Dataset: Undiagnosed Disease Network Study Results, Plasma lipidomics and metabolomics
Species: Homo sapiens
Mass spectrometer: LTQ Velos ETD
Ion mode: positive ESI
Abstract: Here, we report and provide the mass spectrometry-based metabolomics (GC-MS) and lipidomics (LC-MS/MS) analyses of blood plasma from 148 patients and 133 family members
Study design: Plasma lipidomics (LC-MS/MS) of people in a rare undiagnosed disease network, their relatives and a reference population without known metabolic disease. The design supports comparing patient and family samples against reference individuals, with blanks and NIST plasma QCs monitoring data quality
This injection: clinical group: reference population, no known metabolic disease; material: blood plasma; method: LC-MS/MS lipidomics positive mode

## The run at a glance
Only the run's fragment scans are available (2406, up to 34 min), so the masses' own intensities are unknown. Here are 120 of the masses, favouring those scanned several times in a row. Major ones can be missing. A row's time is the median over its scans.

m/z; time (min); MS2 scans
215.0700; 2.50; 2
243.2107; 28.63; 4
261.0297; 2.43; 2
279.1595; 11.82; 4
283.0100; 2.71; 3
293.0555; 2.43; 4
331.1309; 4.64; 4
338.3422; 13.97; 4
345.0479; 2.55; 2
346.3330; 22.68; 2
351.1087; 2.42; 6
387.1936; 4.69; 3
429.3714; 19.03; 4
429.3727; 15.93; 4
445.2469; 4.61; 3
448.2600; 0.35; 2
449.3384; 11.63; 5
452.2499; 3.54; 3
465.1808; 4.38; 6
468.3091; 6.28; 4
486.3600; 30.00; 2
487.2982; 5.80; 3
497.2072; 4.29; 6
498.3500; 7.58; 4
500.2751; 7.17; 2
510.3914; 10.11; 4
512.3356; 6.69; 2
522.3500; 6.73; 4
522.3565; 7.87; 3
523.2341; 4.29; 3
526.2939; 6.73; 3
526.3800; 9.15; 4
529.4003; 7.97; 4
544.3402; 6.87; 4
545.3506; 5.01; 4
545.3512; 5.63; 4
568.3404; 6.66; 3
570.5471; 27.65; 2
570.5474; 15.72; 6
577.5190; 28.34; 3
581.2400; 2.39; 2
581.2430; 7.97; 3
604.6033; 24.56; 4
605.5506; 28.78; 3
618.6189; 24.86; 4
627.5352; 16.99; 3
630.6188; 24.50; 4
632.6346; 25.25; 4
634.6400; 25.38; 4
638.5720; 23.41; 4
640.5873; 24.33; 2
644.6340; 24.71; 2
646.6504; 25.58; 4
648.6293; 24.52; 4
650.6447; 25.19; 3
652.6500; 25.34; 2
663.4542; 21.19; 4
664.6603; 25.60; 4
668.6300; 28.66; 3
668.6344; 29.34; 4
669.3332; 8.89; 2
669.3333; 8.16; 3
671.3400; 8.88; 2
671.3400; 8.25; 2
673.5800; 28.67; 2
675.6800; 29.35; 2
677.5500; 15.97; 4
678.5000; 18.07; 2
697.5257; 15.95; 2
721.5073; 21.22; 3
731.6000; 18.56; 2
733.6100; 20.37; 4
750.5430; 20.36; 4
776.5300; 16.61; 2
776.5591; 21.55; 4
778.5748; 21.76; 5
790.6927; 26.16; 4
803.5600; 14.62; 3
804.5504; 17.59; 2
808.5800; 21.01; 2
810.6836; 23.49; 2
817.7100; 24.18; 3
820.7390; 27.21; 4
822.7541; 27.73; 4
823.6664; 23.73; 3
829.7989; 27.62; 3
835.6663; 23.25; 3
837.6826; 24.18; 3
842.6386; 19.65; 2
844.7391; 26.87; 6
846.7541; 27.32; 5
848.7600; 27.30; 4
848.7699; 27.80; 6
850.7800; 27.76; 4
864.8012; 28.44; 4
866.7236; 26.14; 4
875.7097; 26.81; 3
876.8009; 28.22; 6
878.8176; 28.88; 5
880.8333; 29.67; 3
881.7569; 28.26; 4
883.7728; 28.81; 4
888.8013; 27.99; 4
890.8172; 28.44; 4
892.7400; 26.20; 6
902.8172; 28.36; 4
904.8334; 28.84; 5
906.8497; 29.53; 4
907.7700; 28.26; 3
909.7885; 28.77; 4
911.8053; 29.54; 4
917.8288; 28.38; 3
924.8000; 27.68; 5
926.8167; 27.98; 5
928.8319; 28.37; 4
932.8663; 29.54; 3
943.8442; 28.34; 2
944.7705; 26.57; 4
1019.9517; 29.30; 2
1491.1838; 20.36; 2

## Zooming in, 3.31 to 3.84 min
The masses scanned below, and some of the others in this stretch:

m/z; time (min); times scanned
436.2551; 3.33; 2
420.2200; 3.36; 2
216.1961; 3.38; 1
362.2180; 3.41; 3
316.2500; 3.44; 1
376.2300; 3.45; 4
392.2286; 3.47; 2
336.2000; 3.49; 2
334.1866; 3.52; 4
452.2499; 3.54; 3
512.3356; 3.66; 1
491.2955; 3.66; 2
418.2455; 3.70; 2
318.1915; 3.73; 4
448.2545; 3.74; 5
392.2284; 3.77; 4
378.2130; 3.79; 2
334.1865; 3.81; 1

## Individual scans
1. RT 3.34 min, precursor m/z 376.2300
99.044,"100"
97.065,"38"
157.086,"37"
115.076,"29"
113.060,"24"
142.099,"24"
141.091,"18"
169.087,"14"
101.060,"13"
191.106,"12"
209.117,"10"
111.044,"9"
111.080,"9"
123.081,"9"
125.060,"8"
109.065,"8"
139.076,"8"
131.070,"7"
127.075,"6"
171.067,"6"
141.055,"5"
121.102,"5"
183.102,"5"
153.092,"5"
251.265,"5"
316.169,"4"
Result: Ranked ion formulas (unconfirmed): C16H35NNaO7+ 0.79. If right, neutral C16H35NO7, [M+Na]+. If C16H35NNaO7+: peaks explained: 191.106 C12H15O2+, 183.102 C10H15O3+, 169.087 C9H13O3+, 157.086 C8H13O3+, 153.092 C9H13O2+, 141.091 C8H13O2+, 141.055 C7H9O3+, 139.076 C8H11O2+, 131.070 C6H11O3+, 127.075 C7H11O2+, 125.060 C7H9O2+, 123.081 C8H11O+, 121.102 C9H13+, 115.076 C6H11O2+, 113.060 C6H9O2+, 111.080 C7H11O+, 111.044 C6H7O2+, 109.065 C7H9O+, 101.060 C5H9O2+, 99.044 C5H7O2+, 97.065 C6H9O+. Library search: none.

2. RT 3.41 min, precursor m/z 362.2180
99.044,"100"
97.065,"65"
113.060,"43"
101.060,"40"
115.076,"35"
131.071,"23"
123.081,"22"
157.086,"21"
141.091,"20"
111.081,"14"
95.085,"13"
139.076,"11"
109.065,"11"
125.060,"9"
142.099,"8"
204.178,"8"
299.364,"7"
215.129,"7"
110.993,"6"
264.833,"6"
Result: C17H32NO7+; most likely C17H28O7 as [M+NH4]+. No structure assigned.
Peak formulas, by exact mass: m/z 95.085 C7H11+; m/z 97.065 C6H9O+; m/z 99.044 C5H7O2+; m/z 101.060 C5H9O2+; m/z 109.065 C7H9O+; m/z 111.081 C7H11O+; m/z 113.060 C6H9O2+; m/z 115.076 C6H11O2+; m/z 123.081 C8H11O+; m/z 125.060 C7H9O2+; m/z 131.071 C6H11O3+; m/z 139.076 C8H11O2+; m/z 141.091 C8H13O2+; m/z 157.086 C8H13O3+

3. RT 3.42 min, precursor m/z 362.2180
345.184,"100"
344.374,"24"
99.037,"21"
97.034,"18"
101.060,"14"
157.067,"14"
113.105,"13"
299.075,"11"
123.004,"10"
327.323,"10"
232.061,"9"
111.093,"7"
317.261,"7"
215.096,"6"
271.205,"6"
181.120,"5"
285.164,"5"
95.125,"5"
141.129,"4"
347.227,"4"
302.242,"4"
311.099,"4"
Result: Composition C17H32NO7+; not identified further. A better scan would help confirm this. Much of the strong signal is not assigned to this ion.

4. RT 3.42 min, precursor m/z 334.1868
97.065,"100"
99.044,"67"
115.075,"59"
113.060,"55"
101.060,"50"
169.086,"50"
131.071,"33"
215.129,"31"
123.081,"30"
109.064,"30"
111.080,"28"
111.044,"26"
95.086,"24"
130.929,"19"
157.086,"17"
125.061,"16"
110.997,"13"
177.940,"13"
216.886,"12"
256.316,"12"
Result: C15H28NO7+; most likely C15H24O7 as [M+NH4]+. No structure assigned. A better scan would help confirm this.
Peak formulas, by exact mass: m/z 95.086 C7H11+; m/z 97.065 C6H9O+; m/z 99.044 C5H7O2+; m/z 101.060 C5H9O2+; m/z 109.064 C7H9O+; m/z 111.044 C6H7O2+; m/z 111.080 C7H11O+; m/z 113.060 C6H9O2+; m/z 115.075 C6H11O2+; m/z 123.081 C8H11O+; m/z 131.071 C6H11O3+; m/z 157.086 C8H13O3+ loss of C7H15NO4; m/z 169.086 C9H13O3+ loss of C6H15NO4; m/z 215.129 C11H19O4+ loss of C4H9NO3

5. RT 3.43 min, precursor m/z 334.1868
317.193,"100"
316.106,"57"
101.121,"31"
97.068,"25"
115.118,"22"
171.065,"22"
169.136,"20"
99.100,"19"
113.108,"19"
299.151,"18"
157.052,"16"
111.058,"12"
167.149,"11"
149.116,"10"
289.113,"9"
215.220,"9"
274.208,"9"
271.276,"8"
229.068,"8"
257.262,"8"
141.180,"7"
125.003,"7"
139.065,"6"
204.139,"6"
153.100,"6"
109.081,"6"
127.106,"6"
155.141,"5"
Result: Composition C15H28NO7+; not identified further. A better scan would help confirm this. Much of the strong signal is not assigned to this ion.

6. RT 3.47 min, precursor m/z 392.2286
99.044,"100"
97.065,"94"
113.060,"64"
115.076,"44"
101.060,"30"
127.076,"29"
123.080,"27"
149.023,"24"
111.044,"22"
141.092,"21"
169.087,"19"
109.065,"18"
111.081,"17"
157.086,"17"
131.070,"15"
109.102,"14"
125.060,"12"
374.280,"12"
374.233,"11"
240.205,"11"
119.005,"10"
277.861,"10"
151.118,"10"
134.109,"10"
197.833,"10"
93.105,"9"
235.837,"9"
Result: Tentative composition C18H34NO8+.
Peak formulas, by exact mass: m/z 97.065 C6H9O+; m/z 99.044 C5H7O2+; m/z 101.060 C5H9O2+; m/z 109.065 C7H9O+; m/z 109.102 C8H13+; m/z 111.044 C6H7O2+; m/z 111.081 C7H11O+; m/z 113.060 C6H9O2+; m/z 115.076 C6H11O2+; m/z 123.080 C8H11O+; m/z 125.060 C7H9O2+; m/z 127.076 C7H11O2+; m/z 131.070 C6H11O3+; m/z 141.092 C8H13O2+; m/z 149.023 C8H5O3+; m/z 157.086 C8H13O3+; m/z 169.087 C9H13O3+

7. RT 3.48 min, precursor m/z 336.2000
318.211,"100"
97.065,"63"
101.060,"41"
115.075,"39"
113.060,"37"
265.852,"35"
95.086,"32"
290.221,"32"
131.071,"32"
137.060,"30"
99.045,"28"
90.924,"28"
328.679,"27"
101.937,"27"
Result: Tentative composition C15H30NO7+. Another ion of the same compound would help confirm this.
Peak formulas, by exact mass: m/z 95.086 C7H11+; m/z 97.065 C6H9O+; m/z 99.045 C5H7O2+; m/z 101.060 C5H9O2+; m/z 113.060 C6H9O2+; m/z 115.075 C6H11O2+; m/z 131.071 C6H11O3+; m/z 137.060 C8H9O2+

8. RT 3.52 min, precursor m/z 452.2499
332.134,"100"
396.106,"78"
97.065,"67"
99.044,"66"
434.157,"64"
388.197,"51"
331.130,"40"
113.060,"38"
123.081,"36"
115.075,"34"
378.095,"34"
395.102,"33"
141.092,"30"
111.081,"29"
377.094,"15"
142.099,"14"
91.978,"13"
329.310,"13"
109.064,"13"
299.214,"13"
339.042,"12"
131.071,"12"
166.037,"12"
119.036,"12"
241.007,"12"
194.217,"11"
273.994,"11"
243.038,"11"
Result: Small ions: 141.092 C8H13O2+, 131.071 C6H11O3+, 123.081 C8H11O+, 115.075 C6H11O2+, 113.060 C6H9O2+, 111.081 C7H11O+. Formula: undetermined. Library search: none.

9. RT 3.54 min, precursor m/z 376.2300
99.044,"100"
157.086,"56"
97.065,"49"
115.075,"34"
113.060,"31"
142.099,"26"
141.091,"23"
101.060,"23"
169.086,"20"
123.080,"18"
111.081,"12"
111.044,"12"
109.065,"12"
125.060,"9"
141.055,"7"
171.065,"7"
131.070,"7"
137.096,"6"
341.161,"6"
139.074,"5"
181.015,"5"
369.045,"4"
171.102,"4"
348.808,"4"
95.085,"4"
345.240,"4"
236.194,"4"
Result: Ranked ion formulas (unconfirmed): C16H35NNaO7+ 0.78. If right, neutral C16H35NO7, [M+Na]+. If C16H35NNaO7+: assigned product ions: 171.102 C9H15O3+, 171.065 C8H11O4+, 169.086 C9H13O3+, 157.086 C8H13O3+, 141.091 C8H13O2+, 141.055 C7H9O3+, 137.096 C9H13O+, 131.070 C6H11O3+, 125.060 C7H9O2+, 123.080 C8H11O+, 115.075 C6H11O2+, 113.060 C6H9O2+, 111.081 C7H11O+, 111.044 C6H7O2+, 109.065 C7H9O+, 101.060 C5H9O2+, 99.044 C5H7O2+, 97.065 C6H9O+, 95.085 C7H11+. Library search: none.

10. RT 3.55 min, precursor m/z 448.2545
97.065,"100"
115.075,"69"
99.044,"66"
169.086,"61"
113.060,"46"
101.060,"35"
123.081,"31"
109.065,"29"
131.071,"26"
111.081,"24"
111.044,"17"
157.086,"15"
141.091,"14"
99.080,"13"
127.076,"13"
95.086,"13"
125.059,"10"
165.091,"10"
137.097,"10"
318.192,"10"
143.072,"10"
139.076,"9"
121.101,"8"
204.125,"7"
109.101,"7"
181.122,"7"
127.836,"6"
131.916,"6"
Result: Tentative composition C21H38NO9+.
Peak formulas, by exact mass: m/z 95.086 C7H11+; m/z 97.065 C6H9O+; m/z 99.044 C5H7O2+; m/z 99.080 C6H11O+; m/z 101.060 C5H9O2+; m/z 109.065 C7H9O+; m/z 109.101 C8H13+; m/z 111.044 C6H7O2+; m/z 111.081 C7H11O+; m/z 113.060 C6H9O2+; m/z 115.075 C6H11O2+; m/z 121.101 C9H13+; m/z 123.081 C8H11O+; m/z 125.059 C7H9O2+; m/z 127.076 C7H11O2+; m/z 131.071 C6H11O3+; m/z 137.097 C9H13O+; m/z 139.076 C8H11O2+; m/z 141.091 C8H13O2+; m/z 157.086 C8H13O3+; m/z 165.091 C10H13O2+; m/z 169.086 C9H13O3+; m/z 181.122 C11H17O2+; m/z 318.192 C15H28NO6+ loss of C6H10O3

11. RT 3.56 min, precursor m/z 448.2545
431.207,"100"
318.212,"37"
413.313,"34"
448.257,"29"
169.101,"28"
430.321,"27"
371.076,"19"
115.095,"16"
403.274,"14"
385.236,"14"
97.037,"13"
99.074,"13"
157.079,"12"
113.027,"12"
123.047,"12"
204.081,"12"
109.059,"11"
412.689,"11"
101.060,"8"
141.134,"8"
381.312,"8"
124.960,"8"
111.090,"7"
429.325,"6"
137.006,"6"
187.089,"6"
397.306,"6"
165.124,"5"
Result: Small ions: 169.101 C13H13+, 101.060 C5H9O2+. Formula: undetermined. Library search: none.

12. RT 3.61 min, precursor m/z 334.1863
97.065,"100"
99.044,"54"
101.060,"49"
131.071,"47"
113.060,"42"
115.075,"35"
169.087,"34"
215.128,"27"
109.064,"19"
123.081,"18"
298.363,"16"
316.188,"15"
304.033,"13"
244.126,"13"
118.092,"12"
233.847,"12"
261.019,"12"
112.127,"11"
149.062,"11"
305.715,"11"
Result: C15H28NO7+; most likely C15H24O7 as [M+NH4]+. No structure assigned. A better scan would help confirm this.
Peak formulas, by exact mass: m/z 97.065 C6H9O+; m/z 99.044 C5H7O2+; m/z 101.060 C5H9O2+; m/z 109.064 C7H9O+; m/z 113.060 C6H9O2+; m/z 115.075 C6H11O2+; m/z 123.081 C8H11O+; m/z 131.071 C6H11O3+; m/z 169.087 C9H13O3+ loss of C6H15NO4; m/z 215.128 C11H19O4+ loss of C4H9NO3

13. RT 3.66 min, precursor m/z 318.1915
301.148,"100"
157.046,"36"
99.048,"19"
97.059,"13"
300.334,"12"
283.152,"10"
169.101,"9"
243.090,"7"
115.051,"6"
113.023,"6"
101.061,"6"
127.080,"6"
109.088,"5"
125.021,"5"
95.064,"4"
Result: Composition C15H28NO6+; not identified further. A better scan would help confirm this. Much of the strong signal is not assigned to this ion.

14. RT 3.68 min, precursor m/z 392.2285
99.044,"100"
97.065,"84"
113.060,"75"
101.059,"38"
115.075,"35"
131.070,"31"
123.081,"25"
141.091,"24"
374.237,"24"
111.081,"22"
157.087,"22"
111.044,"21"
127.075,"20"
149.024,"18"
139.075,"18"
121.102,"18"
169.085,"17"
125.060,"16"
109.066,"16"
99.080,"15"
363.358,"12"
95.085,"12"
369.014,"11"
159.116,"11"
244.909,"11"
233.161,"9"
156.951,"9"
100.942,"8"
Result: Tentative composition C18H34NO8+.
Peak formulas, by exact mass: m/z 95.085 C7H11+; m/z 97.065 C6H9O+; m/z 99.044 C5H7O2+; m/z 99.080 C6H11O+; m/z 101.059 C5H9O2+; m/z 109.066 C7H9O+; m/z 111.044 C6H7O2+; m/z 111.081 C7H11O+; m/z 113.060 C6H9O2+; m/z 115.075 C6H11O2+; m/z 121.102 C9H13+; m/z 123.081 C8H11O+; m/z 125.060 C7H9O2+; m/z 127.075 C7H11O2+; m/z 131.070 C6H11O3+; m/z 139.075 C8H11O2+; m/z 141.091 C8H13O2+; m/z 149.024 C8H5O3+; m/z 157.087 C8H13O3+; m/z 159.116 C12H15+; m/z 169.085 C9H13O3+

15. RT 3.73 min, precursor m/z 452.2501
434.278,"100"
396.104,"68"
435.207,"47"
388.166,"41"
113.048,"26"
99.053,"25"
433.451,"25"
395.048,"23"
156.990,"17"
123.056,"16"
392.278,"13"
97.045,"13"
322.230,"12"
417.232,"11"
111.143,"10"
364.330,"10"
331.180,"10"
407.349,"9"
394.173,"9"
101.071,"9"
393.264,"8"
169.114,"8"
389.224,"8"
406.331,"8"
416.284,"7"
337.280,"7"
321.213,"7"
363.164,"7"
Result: Small ions: 123.056 C6H7N2O+, 101.071 C4H9N2O+. Formula: undetermined. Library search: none.

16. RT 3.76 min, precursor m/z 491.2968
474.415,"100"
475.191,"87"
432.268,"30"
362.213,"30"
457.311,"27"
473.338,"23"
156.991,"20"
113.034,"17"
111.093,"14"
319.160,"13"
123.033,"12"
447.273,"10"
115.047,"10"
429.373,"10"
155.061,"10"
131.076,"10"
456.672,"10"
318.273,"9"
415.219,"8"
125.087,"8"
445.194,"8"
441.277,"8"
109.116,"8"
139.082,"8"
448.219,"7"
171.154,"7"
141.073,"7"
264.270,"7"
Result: Mass differences fit H2S to 457.311. Small ions: 113.034 C4H5N2O2+. Formula: undetermined. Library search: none.

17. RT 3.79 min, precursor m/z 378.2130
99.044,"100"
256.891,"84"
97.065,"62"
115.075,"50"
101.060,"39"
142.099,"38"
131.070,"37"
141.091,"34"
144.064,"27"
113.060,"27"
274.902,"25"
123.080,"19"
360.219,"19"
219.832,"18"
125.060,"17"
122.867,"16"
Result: Tentative composition C17H32NO8+. This spectrum alone may not be enough to confirm it.
Peak formulas, by exact mass: m/z 97.065 C6H9O+; m/z 99.044 C5H7O2+; m/z 101.060 C5H9O2+; m/z 113.060 C6H9O2+; m/z 115.075 C6H11O2+; m/z 123.080 C8H11O+; m/z 125.060 C7H9O2+; m/z 131.070 C6H11O3+; m/z 141.091 C8H13O2+

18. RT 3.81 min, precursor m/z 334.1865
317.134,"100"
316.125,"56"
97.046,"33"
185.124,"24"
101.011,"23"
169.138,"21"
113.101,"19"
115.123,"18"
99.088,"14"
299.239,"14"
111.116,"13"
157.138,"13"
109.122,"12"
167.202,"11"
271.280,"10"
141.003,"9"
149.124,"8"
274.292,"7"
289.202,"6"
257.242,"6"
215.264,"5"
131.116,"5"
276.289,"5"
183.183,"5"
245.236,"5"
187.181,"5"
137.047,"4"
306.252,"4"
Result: Composition C15H28NO7+; not identified further. A better scan would help confirm this.

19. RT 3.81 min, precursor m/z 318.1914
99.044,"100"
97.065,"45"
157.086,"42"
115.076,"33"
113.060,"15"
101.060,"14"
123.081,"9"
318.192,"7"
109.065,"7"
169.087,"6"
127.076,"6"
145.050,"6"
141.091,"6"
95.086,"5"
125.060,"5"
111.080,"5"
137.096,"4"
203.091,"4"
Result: C15H28NO6+; most likely C15H24O6 as [M+NH4]+. No structure assigned.
Peak formulas, by exact mass: m/z 95.086 C7H11+; m/z 97.065 C6H9O+; m/z 99.044 C5H7O2+; m/z 101.060 C5H9O2+; m/z 109.065 C7H9O+; m/z 111.080 C7H11O+; m/z 113.060 C6H9O2+; m/z 115.076 C6H11O2+; m/z 123.081 C8H11O+ loss of C7H17NO5; m/z 125.060 C7H9O2+ loss of C8H19NO4; m/z 127.076 C7H11O2+ loss of C8H17NO4; m/z 137.096 C9H13O+ loss of C6H15NO5; m/z 141.091 C8H13O2+ loss of C7H15NO4; m/z 145.050 C6H9O4+ loss of C9H19NO2; m/z 157.086 C8H13O3+ loss of C7H15NO3; m/z 203.091 C9H15O5+ loss of C6H13NO; m/z 318.192 precursor
Structure candidates for C15H24O6 [M+NH4]+, most likely first: CC=COC1C(C2COC(C)(C)O2)OC2OC(C)(C)OC21: 0.11; something else: 0.89

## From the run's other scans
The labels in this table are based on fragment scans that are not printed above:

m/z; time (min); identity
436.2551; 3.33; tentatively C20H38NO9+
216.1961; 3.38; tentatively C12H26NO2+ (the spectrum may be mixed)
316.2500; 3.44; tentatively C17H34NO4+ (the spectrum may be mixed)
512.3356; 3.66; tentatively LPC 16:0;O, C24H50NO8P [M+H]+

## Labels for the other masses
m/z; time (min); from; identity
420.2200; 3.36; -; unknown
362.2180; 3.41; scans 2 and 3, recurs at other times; probably C17H28O7 [M+NH4]+ (perhaps background, or a peak's tail)
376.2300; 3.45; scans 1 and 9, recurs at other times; unknown (perhaps background, or a peak's tail)
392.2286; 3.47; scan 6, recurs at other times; tentatively C18H34NO8+ (perhaps background, or a peak's tail)
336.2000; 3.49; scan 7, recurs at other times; tentatively C15H30NO7+ (perhaps background, or a peak's tail)
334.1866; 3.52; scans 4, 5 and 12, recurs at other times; probably C15H24O7 [M+NH4]+ (perhaps background, or a peak's tail)
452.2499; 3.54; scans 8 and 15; unknown
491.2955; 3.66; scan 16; unknown
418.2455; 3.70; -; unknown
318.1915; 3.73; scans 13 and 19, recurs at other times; probably C15H24O6 [M+NH4]+ (perhaps background, or a peak's tail)
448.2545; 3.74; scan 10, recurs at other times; tentatively C21H38NO9+ (perhaps background, or a peak's tail)
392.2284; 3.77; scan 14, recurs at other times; tentatively C18H34NO8+ (perhaps background, or a peak's tail)
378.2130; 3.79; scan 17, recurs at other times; tentatively C17H32NO8+ (perhaps background, or a peak's tail)
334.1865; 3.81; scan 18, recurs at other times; probably C15H28NO7+ (perhaps background, or a peak's tail)